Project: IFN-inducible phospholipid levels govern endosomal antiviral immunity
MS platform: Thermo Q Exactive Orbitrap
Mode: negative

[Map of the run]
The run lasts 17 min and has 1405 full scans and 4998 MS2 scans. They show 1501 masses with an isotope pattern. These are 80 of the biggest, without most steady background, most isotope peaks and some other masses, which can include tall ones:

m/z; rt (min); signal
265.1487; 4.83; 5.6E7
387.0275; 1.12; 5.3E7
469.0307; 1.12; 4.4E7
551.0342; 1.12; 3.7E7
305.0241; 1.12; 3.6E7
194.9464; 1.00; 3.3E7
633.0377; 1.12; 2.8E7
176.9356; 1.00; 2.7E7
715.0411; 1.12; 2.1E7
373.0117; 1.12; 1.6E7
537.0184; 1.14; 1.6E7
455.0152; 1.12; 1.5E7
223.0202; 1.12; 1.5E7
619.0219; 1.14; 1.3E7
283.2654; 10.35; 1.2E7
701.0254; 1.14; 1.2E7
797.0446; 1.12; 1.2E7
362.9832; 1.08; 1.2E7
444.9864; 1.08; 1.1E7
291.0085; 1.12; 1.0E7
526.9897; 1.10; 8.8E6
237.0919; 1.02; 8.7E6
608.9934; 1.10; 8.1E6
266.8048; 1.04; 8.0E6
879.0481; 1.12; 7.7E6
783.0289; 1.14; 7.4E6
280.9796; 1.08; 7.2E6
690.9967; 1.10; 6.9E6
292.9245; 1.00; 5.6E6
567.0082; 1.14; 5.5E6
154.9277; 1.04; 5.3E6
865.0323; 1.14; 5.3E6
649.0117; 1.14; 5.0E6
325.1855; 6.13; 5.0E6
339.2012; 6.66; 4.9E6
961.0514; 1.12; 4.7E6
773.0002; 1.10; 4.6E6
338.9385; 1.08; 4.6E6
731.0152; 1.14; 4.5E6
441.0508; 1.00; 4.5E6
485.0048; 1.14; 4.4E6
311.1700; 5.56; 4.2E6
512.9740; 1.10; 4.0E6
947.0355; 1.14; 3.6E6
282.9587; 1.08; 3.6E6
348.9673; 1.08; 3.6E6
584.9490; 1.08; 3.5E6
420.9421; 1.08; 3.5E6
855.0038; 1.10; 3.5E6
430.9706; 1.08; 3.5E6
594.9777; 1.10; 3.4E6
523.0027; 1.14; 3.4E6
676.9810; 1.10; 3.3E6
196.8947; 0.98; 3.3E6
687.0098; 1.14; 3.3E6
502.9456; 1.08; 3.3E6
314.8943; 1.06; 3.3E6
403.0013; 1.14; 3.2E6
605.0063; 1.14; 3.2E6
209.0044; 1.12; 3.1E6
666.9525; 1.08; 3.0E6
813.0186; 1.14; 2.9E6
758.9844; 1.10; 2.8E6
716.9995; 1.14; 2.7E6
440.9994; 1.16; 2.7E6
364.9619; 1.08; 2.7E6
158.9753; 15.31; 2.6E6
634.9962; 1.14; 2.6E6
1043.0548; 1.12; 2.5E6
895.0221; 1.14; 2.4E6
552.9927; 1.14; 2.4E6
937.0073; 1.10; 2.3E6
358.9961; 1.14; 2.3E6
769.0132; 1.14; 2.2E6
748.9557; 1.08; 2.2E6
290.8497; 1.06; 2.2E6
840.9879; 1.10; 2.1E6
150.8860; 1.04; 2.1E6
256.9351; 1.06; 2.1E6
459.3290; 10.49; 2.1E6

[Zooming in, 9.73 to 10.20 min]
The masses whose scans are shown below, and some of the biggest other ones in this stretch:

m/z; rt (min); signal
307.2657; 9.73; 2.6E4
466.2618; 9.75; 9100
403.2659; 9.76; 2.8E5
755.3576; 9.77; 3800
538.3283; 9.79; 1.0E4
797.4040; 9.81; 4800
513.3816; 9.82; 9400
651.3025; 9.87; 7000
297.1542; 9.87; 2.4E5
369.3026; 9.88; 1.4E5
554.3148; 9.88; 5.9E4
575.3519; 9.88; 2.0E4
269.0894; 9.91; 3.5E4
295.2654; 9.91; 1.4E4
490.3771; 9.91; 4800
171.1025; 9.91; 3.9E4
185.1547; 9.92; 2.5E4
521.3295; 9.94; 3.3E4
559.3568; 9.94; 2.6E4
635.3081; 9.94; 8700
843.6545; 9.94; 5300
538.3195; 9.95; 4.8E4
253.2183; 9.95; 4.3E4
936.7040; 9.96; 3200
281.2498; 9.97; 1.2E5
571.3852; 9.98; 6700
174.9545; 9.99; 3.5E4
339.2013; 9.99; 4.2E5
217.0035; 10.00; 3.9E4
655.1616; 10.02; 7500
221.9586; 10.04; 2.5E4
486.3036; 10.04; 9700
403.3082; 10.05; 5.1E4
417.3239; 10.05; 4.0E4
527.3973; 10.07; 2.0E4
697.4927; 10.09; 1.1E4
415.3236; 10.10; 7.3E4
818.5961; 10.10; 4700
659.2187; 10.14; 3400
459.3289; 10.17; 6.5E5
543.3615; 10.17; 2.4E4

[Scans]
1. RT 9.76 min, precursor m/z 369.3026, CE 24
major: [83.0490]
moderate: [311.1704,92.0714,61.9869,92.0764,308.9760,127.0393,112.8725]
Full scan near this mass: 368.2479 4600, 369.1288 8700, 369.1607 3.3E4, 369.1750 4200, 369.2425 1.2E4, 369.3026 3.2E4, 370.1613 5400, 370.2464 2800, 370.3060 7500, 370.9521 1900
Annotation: Ion formula C22H41O4-; adduct and structure open. Much of the strong signal is not assigned to this ion. The spectrum may be mixed.

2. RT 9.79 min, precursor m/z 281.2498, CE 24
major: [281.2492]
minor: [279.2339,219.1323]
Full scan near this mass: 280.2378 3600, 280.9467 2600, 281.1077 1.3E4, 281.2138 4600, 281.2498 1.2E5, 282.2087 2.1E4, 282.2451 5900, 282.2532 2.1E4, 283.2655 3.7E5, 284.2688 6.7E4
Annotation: Ion formula C18H33O2-; adduct and structure open. This scan alone may not settle the call.

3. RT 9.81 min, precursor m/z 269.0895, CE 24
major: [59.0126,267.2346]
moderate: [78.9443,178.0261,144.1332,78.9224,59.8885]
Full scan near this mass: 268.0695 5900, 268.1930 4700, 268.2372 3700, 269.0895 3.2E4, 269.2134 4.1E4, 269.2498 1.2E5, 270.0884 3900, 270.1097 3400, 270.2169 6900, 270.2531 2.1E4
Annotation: Formula: undetermined. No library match. The spectrum may be mixed.

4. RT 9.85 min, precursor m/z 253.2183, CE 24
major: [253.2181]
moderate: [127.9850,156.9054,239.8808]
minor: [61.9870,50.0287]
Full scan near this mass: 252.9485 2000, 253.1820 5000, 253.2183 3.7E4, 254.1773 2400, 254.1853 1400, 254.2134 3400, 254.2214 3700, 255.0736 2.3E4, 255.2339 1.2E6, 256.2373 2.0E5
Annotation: Tentative composition C16H29O2-. Possibly formed in the source.

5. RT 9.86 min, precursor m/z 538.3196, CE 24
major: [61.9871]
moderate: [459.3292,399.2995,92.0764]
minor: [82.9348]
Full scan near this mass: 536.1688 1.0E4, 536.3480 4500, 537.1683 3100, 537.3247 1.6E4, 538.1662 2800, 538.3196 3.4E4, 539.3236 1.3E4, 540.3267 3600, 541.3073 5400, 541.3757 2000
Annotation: Formula candidates: C25H49NO9P- 0.11. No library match.

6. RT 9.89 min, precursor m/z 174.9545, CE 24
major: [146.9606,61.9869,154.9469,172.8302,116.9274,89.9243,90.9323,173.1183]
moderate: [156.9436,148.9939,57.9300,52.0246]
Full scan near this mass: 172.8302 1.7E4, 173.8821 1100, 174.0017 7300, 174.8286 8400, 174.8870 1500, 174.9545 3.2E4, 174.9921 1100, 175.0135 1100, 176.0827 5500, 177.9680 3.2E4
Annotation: Likely inorganic or metal-containing ion. (p = 0.80)

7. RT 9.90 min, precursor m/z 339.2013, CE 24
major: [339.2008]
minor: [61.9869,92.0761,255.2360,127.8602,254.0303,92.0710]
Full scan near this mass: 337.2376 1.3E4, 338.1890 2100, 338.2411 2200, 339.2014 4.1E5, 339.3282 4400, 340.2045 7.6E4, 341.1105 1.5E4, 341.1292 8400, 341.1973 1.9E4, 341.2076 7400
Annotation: Tentative composition C19H31O3S-. This scan alone may not settle the call.

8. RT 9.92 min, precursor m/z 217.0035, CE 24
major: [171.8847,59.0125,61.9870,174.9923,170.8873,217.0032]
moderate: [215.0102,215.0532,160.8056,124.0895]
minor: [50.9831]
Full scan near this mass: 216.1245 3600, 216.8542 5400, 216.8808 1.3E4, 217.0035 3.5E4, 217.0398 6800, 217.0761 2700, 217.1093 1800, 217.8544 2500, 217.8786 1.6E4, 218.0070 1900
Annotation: Neutral losses: C2H2O to 174.9923. Formula: undetermined. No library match.

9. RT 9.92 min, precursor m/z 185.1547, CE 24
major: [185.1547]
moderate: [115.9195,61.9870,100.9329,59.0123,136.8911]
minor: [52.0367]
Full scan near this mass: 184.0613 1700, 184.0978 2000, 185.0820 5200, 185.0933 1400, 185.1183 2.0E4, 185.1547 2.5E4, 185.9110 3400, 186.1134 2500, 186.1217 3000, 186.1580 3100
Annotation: Tentative composition C11H21O2-. This scan alone may not settle the call. The spectrum may be mixed.

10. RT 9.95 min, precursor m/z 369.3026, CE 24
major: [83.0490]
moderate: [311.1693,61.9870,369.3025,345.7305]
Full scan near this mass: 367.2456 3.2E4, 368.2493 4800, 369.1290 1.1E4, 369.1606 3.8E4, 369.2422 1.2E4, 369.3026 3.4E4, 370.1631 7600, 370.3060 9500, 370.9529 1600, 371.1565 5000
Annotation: Ion formula C22H41O4-; adduct and structure open. (p = 0.97). Class: Fatty Acyls.
Assigned peaks:
  m/z 83.0490 C5H7O-
  m/z 369.3025 C22H41O4- precursor

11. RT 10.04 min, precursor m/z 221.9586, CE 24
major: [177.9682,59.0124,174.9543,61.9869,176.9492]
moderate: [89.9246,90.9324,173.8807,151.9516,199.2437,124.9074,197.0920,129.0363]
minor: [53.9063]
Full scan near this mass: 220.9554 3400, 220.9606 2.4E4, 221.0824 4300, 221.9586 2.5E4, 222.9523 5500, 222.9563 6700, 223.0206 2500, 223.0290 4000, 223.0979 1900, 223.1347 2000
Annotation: Likely inorganic or metal-containing ion. (p = 0.80)

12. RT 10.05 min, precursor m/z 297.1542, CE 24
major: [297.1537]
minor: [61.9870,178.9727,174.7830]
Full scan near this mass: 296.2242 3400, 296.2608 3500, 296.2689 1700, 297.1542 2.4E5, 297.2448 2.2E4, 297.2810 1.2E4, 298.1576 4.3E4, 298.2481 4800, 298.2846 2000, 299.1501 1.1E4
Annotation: Ion formula C16H25O3S-; adduct and structure open. This scan alone may not settle the call.

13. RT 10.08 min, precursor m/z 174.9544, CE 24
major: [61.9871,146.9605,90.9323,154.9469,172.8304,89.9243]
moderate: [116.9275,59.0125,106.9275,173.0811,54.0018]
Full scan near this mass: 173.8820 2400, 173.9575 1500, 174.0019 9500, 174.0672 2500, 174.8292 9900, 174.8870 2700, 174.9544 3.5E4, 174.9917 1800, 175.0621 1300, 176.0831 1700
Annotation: Likely inorganic or metal-containing ion. (p = 0.80)

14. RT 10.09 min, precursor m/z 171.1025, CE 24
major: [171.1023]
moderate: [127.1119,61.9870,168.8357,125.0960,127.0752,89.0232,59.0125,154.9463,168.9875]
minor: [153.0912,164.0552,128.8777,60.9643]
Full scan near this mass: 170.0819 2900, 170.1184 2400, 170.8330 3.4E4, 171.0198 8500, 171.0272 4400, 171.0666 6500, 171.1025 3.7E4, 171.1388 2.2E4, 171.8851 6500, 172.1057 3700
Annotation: Tentative composition C9H15O3-. (p = 0.69) The spectrum may be mixed.
Assigned peaks:
  m/z 59.0125 C2H3O2-
  m/z 89.0232 C3H5O3-
  m/z 125.0960 C8H13O-
  m/z 127.0752 C7H11O2-
  m/z 127.1119 C8H15O-
  m/z 153.0912 C9H13O2-
  m/z 171.1023 C9H15O3- precursor

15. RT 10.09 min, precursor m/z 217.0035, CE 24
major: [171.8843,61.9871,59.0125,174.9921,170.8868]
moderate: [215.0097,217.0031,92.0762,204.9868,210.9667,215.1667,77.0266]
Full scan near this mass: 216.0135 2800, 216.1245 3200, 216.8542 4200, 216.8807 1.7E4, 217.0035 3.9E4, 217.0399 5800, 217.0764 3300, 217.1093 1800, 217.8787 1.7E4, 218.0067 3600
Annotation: Neutral losses: C2H2O to 174.9921. Formula: undetermined. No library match.

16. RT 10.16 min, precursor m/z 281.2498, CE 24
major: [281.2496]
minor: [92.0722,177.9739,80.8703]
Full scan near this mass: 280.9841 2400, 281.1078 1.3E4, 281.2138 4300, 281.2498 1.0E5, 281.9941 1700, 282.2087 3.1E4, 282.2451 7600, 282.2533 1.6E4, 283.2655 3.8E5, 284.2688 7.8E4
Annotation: Ion formula C18H33O2-; adduct and structure open. Possibly formed in the source.

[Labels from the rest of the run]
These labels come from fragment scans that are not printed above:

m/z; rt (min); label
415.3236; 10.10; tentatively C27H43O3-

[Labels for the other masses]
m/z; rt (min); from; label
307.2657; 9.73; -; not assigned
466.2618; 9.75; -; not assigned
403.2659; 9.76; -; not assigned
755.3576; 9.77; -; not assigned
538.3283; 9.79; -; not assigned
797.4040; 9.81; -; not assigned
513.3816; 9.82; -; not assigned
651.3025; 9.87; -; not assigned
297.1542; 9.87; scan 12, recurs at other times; probably C16H25O3S- (perhaps background, or a peak's tail)
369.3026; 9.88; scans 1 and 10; probably C22H41O4- (the spectrum may be mixed)
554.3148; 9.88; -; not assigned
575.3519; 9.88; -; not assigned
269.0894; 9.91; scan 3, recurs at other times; not assigned (perhaps background, or a peak's tail)
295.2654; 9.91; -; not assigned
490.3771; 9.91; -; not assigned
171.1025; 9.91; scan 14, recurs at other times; tentatively C9H15O3- (the spectrum may be mixed) (perhaps background, or a peak's tail)
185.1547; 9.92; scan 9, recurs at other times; tentatively C11H21O2- (the spectrum may be mixed) (perhaps background, or a peak's tail)
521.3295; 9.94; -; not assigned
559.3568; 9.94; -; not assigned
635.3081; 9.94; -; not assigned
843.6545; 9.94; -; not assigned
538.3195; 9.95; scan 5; not assigned
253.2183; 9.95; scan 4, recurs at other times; tentatively C16H29O2- (perhaps background, or a peak's tail)
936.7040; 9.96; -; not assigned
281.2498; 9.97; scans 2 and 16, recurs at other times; probably C18H33O2- (perhaps background, or a peak's tail)
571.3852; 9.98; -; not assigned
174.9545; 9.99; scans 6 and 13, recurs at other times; probably an inorganic or metal-containing ion (perhaps background, or a peak's tail)
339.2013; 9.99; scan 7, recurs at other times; tentatively C19H31O3S- (perhaps background, or a peak's tail)
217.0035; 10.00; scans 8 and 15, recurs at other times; not assigned (perhaps background, or a peak's tail)
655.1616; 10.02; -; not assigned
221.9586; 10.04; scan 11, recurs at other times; probably an inorganic or metal-containing ion (perhaps background, or a peak's tail)
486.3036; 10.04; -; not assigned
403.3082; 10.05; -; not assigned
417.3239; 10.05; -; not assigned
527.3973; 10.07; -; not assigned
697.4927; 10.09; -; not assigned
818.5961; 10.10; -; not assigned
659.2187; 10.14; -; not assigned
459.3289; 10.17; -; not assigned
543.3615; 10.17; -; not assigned